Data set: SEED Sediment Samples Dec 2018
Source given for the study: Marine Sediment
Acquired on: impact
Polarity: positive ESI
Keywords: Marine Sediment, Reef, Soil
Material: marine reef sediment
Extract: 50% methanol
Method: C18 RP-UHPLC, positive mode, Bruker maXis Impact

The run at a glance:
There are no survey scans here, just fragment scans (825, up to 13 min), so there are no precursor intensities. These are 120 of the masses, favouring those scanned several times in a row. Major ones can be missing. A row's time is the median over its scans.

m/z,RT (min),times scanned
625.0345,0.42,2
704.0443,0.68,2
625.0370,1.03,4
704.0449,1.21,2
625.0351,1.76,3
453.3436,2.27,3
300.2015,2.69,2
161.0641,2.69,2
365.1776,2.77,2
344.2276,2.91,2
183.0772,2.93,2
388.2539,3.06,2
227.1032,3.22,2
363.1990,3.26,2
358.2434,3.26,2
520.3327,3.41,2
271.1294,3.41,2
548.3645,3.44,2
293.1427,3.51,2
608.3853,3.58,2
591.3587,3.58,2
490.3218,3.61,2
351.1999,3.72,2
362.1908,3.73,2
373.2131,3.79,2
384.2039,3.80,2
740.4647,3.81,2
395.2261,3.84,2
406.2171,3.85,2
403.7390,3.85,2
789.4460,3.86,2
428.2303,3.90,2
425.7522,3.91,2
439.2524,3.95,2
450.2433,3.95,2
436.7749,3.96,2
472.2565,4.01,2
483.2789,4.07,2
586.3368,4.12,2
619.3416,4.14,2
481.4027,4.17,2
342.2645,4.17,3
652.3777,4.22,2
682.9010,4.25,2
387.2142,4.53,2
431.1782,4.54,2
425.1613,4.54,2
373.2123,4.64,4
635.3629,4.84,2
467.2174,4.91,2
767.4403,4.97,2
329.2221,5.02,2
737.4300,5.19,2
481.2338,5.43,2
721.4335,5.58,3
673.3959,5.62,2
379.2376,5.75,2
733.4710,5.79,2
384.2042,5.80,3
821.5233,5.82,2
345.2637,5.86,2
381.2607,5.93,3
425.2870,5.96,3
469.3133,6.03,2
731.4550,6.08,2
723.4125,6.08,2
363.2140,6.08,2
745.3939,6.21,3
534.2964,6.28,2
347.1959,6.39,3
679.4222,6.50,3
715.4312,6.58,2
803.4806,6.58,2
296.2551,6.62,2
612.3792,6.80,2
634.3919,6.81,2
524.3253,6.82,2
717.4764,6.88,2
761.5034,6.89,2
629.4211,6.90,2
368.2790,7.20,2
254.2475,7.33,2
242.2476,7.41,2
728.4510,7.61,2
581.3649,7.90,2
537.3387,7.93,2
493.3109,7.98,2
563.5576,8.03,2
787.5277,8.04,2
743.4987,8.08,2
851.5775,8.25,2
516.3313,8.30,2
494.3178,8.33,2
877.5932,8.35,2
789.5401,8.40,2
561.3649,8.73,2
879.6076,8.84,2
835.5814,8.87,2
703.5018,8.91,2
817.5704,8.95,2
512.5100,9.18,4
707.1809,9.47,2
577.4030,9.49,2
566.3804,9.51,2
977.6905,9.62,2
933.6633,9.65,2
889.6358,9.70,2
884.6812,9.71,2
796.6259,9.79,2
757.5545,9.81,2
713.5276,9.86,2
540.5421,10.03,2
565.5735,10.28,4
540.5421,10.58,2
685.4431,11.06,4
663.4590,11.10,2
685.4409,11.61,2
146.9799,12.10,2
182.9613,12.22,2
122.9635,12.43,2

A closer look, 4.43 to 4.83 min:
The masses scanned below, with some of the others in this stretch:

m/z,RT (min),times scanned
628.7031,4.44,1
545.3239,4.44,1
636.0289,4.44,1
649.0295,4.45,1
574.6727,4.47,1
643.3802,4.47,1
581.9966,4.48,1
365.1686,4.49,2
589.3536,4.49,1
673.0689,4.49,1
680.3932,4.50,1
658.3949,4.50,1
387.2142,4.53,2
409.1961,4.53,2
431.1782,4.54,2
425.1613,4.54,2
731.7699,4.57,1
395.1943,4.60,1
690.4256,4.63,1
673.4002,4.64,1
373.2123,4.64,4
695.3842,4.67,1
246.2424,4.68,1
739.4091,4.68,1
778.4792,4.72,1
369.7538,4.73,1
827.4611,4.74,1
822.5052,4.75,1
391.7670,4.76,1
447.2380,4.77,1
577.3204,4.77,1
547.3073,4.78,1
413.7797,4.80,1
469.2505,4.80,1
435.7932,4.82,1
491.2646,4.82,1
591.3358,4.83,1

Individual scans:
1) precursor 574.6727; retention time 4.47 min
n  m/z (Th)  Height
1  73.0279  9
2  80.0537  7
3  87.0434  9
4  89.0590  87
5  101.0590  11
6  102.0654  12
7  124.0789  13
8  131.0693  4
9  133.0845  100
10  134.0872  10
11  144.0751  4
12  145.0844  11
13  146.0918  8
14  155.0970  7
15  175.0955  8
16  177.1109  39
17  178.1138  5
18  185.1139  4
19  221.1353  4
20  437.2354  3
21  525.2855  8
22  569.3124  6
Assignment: Small ions: 146.0918 C5H12N3O2+, 102.0654 C3H8N3O+, 101.0590 C5H9O2+, 89.0590 C4H9O2+, 87.0434 C4H7O2+, 73.0279 C3H5O2+. Possible markers: 89.0590 (polyethylene glycol unit). Formula: undetermined. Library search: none.

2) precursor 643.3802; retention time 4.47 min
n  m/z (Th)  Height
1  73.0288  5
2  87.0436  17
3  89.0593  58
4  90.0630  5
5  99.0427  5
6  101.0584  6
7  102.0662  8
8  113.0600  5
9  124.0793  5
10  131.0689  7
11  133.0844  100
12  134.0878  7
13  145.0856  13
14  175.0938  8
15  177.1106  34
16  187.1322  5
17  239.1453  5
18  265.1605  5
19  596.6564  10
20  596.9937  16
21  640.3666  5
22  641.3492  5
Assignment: Small ions: 145.0856 C7H13O3+, 102.0662 C3H8N3O+, 89.0593 C4H9O2+, 87.0436 C4H7O2+. Possible markers: 89.0593 (polyethylene glycol unit). Formula: undetermined. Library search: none.

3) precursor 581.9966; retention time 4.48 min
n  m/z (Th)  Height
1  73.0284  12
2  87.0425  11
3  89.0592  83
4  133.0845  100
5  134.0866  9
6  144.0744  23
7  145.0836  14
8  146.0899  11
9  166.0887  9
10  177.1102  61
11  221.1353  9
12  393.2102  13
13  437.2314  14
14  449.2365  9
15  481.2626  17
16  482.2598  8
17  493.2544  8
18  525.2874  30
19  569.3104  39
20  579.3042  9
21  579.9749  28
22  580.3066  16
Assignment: Small ions: 89.0592 C4H9O2+, 73.0284 C3H5O2+. Possible markers: 89.0592 (polyethylene glycol unit). Formula: undetermined. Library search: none.

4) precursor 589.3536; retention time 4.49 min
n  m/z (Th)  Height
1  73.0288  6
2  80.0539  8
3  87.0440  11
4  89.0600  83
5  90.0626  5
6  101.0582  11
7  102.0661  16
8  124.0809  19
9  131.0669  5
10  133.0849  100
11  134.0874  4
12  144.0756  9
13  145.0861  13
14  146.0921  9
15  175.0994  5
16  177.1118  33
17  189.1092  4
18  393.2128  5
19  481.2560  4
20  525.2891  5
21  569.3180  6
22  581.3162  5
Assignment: Small ions: 146.0921 C5H12N3O2+, 102.0661 C3H8N3O+, 89.0600 C4H9O2+, 87.0440 C4H7O2+, 73.0288 C3H5O2+. Possible markers: 89.0600 (polyethylene glycol unit). Formula: undetermined. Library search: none.

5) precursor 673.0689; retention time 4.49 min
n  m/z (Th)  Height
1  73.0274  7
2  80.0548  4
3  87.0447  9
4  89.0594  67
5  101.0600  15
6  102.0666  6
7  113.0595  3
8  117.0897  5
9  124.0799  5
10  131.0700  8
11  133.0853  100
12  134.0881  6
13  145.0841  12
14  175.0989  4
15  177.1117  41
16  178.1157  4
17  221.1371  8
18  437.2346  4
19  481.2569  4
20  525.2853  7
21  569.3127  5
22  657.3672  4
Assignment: Small ions: 131.0700 C6H11O3+, 101.0600 C5H9O2+, 89.0594 C4H9O2+. Possible markers: 89.0594 (polyethylene glycol unit). Formula: undetermined. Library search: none.

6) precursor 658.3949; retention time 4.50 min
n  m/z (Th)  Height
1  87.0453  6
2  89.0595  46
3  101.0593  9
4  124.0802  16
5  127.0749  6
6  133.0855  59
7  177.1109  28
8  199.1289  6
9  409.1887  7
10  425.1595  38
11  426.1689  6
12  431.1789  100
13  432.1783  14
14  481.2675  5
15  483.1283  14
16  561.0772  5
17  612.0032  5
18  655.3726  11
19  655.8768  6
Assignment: Small ions: 127.0749 C7H11O2+, 101.0593 C5H9O2+, 89.0595 C4H9O2+. Possible markers: 89.0595 (polyethylene glycol unit). Formula: undetermined. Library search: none.

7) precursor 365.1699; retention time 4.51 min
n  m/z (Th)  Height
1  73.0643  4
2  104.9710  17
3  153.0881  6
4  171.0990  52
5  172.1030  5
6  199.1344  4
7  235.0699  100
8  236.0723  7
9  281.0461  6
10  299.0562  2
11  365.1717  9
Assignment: Likely formula C14H31O7P ([M+Na]+, ion C14H31NaO7P+). Likely class: Organooxygen compounds.
Annotated peaks:
  104.9710: H3NaO3P+
  153.0881: C7H14NaO2+
  171.0990: C7H16NaO3+
  235.0699: C7H17NaO5P+
  365.1717: precursor

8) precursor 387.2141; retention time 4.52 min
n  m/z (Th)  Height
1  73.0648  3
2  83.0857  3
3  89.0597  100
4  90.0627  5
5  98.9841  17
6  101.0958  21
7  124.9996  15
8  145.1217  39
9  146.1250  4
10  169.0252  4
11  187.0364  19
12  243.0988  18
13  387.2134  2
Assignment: [M+H]+ of C16H35O8P, probably bis[2-(2-butoxyethoxy)ethyl] hydrogen phosphate, CCCCOCCOCCOP(=O)(O)OCCOCCOCCCC. Likely class: Organic phosphoric acids and derivatives.
Annotated peaks:
  89.0597: C4H9O2+
  98.9841: H4O4P+
  101.0958: C6H13O+ (piece *CCOCCCC)
  124.9996: C2H6O4P+
  145.1217: C8H17O2+ (piece *CCOCCOCCCC)
  169.0252: C4H10O5P+
  187.0364: C4H12O6P+
  243.0988: C8H20O6P+ (piece *OP(=O)(O)OCCOCCOCCCC)
  387.2134: precursor
Ranked candidates for C16H35O8P [M+H]+:
  bis[2-(2-butoxyethoxy)ethyl] hydrogen phosphate, CCCCOCCOCCOP(=O)(O)OCCOCCOCCCC (0.70)
  other (0.30)

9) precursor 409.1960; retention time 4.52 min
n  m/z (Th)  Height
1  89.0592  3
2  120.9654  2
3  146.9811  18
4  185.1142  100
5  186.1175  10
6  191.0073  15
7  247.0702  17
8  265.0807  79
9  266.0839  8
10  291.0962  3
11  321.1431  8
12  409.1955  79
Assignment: Appears at about the same time as scan 8, and the two masses fit one molecule, C16H35O8P, as [M+H]+ there and [M+Na]+ here. Tentatively bis[2-(2-butoxyethoxy)ethyl] hydrogen phosphate, CCCCOCCOCCOP(=O)(O)OCCOCCOCCCC (C16H35O8P, [M+Na]+). Likely class: Organic phosphoric acids and derivatives.
Annotated peaks:
  146.9811: C2H5NaO4P+
  185.1142: C8H18NaO3+
  191.0073: C4H9NaO5P+
  247.0702: C8H17NaO5P+
  265.0807: C8H19NaO6P+
  321.1431: C12H27NaO6P+
  409.1955: precursor
Ranked candidates for C16H35O8P [M+Na]+:
  bis[2-(2-butoxyethoxy)ethyl] hydrogen phosphate, CCCCOCCOCCOP(=O)(O)OCCOCCOCCCC (0.69)
  other (0.31)

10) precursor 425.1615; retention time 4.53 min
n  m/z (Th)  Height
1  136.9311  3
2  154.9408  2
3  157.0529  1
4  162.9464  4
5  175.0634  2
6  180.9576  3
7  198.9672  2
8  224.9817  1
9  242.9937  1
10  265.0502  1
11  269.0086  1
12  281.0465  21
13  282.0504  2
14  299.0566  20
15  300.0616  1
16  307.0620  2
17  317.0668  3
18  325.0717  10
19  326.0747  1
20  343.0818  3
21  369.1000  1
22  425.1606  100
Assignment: Likely metal adduct ion.

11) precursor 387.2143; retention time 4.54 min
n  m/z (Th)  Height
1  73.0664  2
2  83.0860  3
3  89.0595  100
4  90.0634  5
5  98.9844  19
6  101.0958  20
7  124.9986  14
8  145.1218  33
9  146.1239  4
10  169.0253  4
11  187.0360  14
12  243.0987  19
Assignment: [M+H]+ of C16H35O8P, probably bis[2-(2-butoxyethoxy)ethyl] hydrogen phosphate, CCCCOCCOCCOP(=O)(O)OCCOCCOCCCC. Likely class: Organic phosphoric acids and derivatives.
Annotated peaks:
  89.0595: C4H9O2+
  98.9844: H4O4P+
  101.0958: C6H13O+ (piece *CCOCCCC)
  124.9986: C2H6O4P+
  145.1218: C8H17O2+ (piece *CCOCCOCCCC)
  187.0360: C4H12O6P+
  243.0987: C8H20O6P+ (piece *OP(=O)(O)OCCOCCOCCCC)
Ranked candidates for C16H35O8P [M+H]+:
  bis[2-(2-butoxyethoxy)ethyl] hydrogen phosphate, CCCCOCCOCCOP(=O)(O)OCCOCCOCCCC (0.70)
  other (0.30)

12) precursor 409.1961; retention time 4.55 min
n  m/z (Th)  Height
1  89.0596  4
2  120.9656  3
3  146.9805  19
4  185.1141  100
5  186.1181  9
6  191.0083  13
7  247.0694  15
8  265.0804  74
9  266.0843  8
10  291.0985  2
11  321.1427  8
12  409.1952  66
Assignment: Elutes with scan 8, and together they fit one molecule, C16H35O8P, as [M+H]+ there and [M+Na]+ here. Tentatively bis[2-(2-butoxyethoxy)ethyl] hydrogen phosphate, CCCCOCCOCCOP(=O)(O)OCCOCCOCCCC (C16H35O8P, [M+Na]+). Likely class: Organic phosphoric acids and derivatives.
Annotated peaks:
  89.0596: C4H9O2+
  146.9805: C2H5NaO4P+
  185.1141: C8H18NaO3+
  191.0083: C4H9NaO5P+
  247.0694: C8H17NaO5P+
  265.0804: C8H19NaO6P+
  321.1427: C12H27NaO6P+
  409.1952: precursor
Ranked candidates for C16H35O8P [M+Na]+:
  bis[2-(2-butoxyethoxy)ethyl] hydrogen phosphate, CCCCOCCOCCOP(=O)(O)OCCOCCOCCCC (0.69)
  other (0.31)

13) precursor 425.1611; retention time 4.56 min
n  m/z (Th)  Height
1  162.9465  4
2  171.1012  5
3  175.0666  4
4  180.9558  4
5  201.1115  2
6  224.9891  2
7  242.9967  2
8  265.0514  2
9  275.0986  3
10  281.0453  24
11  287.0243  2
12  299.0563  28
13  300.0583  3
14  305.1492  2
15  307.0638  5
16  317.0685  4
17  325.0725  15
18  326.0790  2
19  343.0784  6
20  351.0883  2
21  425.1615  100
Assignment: Likely metal adduct ion.

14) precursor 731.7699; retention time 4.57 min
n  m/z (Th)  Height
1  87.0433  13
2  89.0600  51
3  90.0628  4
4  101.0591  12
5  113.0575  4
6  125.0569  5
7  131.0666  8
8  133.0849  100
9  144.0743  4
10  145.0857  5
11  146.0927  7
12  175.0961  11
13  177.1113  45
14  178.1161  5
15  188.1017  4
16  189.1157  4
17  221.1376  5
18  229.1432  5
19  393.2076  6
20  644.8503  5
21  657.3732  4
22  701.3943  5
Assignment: Small ions: 145.0857 C7H13O3+, 101.0591 C5H9O2+, 89.0600 C4H9O2+, 87.0433 C4H7O2+. Possible markers: 89.0600 (polyethylene glycol unit). Formula: undetermined. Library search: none.

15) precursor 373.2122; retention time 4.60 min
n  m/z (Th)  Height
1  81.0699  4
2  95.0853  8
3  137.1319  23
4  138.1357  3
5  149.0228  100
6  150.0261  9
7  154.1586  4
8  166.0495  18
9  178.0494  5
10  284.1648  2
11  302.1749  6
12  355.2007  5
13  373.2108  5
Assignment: Likely formula C21H28N2O4 ([M+H]+, ion C21H29N2O4+). Likely class: Benzene and substituted derivatives.
Annotated peaks:
  81.0699: C6H9+
  95.0853: C7H11+
  137.1319: C10H17+
  149.0228: C8H5O3+
  154.1586: C10H20N+
  166.0495: C8H8NO3+
  178.0494: C9H8NO3+
  302.1749: C18H24NO3+
  355.2007: C21H27N2O3+
  373.2108: precursor

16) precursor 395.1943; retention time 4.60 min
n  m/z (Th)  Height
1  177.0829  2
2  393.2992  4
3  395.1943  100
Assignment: Elutes with scan 15, and the two masses fit one molecule, C21H28N2O4, as [M+H]+ there and [M+Na]+ here. The ion is then C21H28N2NaO4+.

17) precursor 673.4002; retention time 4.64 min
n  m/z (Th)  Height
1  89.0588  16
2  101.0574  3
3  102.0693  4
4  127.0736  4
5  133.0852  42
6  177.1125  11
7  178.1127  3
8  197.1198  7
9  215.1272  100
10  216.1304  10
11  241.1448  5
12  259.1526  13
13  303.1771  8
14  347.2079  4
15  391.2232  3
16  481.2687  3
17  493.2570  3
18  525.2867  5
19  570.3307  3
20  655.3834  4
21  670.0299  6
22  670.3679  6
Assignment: Ion formula probably C31H61O15+. This scan alone may not settle the call.
Annotated peaks:
  89.0588: C4H9O2+
  177.1125: C8H17O4+
  215.1272: C11H19O4+
  259.1526: C13H23O5+
Ranked candidates for C31H60O15 [M+H]+:
  C#CCOCCOCCOCCOCCOCCOCCOCCOCCOCCOCCOCCOCCOCCOCCO (0.10)
  other (0.90)

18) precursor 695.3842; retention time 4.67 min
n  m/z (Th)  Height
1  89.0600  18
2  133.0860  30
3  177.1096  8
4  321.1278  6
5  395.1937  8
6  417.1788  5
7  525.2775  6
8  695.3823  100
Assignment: Likely formula C31H60O15 ([M+Na]+, ion C31H60NaO15+). This ion alone may not settle the call.
Annotated peaks:
  89.0600: C4H9O2+
  695.3823: precursor

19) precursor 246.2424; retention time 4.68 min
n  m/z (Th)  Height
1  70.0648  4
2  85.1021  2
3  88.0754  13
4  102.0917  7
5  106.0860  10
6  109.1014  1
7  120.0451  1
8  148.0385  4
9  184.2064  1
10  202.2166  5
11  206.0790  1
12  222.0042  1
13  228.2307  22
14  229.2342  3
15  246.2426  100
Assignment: The ion is C14H32NO2+.
Annotated peaks:
  109.1014: C8H13+
  184.2064: C12H26N+
  202.2166: C12H28NO+
  228.2307: C14H30NO+
  246.2426: precursor

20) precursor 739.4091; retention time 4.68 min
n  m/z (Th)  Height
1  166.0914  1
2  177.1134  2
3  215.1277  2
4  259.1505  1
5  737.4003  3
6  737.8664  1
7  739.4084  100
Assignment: The ion is C33H64NaO16+. This ion alone may not settle the call.

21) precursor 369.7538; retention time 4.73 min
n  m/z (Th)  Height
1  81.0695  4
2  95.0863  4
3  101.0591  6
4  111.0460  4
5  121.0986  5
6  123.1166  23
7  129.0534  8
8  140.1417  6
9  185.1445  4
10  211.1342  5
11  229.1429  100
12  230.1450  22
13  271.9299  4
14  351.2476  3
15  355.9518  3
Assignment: Small ions: 123.1166 C9H15+, 101.0591 C5H9O2+. Formula: undetermined. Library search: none.

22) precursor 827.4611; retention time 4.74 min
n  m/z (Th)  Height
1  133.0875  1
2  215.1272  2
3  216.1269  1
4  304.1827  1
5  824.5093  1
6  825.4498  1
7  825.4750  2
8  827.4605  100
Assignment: The ion is C37H72NaO18+. This ion alone may not settle the call.

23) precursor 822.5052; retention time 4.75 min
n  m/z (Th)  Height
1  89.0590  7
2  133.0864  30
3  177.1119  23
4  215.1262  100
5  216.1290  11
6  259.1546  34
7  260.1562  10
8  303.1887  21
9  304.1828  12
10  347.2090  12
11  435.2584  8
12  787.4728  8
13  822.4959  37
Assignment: Likely formula C37H72O18 ([M+NH4]+, ion C37H76NO18+).
Annotated peaks:
  89.0590: C4H9O2+
  177.1119: C8H17O4+
  215.1262: C11H19O4+
  347.2090: C20H29NO4+•
  435.2584: C21H39O9+
  822.4959: precursor
Ranked candidates for C37H72O18 [M+NH4]+:
  O=C(O)CCCCCCCC(=O)OCCOCCOCCOCCOCCOCCOCCOCCOCCOCCOCCOCCOCCOCCO (in silico) (0.19)
  other (0.81)

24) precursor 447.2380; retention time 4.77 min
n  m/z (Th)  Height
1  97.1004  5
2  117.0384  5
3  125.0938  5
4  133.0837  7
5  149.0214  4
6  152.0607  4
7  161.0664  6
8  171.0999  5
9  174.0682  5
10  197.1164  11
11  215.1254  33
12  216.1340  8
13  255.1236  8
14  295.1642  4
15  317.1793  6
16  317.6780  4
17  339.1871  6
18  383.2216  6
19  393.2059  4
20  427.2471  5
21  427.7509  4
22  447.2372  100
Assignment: Neutral losses: 3 H2O to 393.2059, CH2O2 + H2O to 383.2216. Small ions: 97.1004 C7H13+. Formula: undetermined. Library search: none.

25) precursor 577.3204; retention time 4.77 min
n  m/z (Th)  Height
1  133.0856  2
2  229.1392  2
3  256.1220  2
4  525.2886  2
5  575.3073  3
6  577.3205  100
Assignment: Likely formula C26H50O12 ([M+Na]+, ion C26H50NaO12+). This ion alone may not settle the call.

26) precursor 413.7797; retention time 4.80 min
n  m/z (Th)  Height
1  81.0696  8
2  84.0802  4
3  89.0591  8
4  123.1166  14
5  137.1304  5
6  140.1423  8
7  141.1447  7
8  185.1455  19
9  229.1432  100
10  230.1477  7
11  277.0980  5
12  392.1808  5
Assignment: Small ions: 123.1166 C9H15+, 89.0591 C4H9O2+, 81.0696 C6H9+. Formula: undetermined. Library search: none.

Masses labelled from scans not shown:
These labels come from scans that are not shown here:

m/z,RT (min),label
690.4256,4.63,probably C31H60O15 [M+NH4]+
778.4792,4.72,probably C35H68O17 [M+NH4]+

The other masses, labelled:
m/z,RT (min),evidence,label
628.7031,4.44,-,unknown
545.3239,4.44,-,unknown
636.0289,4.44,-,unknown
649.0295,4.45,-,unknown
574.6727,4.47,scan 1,unknown
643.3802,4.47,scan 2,unknown
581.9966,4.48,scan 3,unknown
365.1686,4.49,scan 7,probably C14H31O7P [M+Na]+
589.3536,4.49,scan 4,unknown
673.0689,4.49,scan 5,unknown
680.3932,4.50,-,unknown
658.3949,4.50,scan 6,unknown
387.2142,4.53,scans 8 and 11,"likely bis[2-(2-butoxyethoxy)ethyl] hydrogen phosphate, C16H35O8P [M+H]+, usually a lab contaminant"
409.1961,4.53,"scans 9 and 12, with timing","probably [M+Na]+ of the molecule that gives 387.2142 (C16H35O8P), usually a lab contaminant"
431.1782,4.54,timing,"probably [M+2Na-H]+ of the molecule that gives 387.2142 (C16H35O8P), usually a lab contaminant"
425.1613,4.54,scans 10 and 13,probably a metal adduct ion
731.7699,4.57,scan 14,unknown
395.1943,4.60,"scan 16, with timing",probably [M+Na]+ of the molecule that gives 373.2123 (C21H28N2O4)
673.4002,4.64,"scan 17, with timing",probably [M+H]+ of the molecule that gives 695.3842 (C31H60O15)
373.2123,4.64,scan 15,probably C21H28N2O4 [M+H]+
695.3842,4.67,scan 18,probably C31H60O15 [M+Na]+
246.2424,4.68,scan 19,C14H32NO2+
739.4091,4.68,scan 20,probably C33H64NaO16+
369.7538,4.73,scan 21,unknown
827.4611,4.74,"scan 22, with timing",probably [M+Na]+ of the molecule that gives 822.5052 (C37H72O18)
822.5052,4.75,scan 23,probably C37H72O18 [M+NH4]+
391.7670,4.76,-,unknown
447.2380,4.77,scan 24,unknown
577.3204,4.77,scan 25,probably C26H50O12 [M+Na]+
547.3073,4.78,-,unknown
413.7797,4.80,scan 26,unknown
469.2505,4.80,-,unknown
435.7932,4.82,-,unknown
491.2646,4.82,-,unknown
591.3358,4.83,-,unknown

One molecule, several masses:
- At 4.53 min, 3 masses probably come from one molecule, likely bis[2-(2-butoxyethoxy)ethyl] hydrogen phosphate (C16H35O8P), usually a lab contaminant: 387.2142 [M+H]+, 409.1961 [M+Na]+ and 431.1782 [M+2Na-H]+.
- At 4.64 min, 2 masses probably come from one molecule, C21H28N2O4: 373.2123 [M+H]+ and 395.1943 [M+Na]+.
- At 4.67 min, 2 masses probably come from one molecule, C31H60O15: 695.3842 [M+Na]+ and 673.4002 [M+H]+.
- At 4.75 min, 2 masses probably come from one molecule, C37H72O18: 822.5052 [M+NH4]+ and 827.4611 [M+Na]+.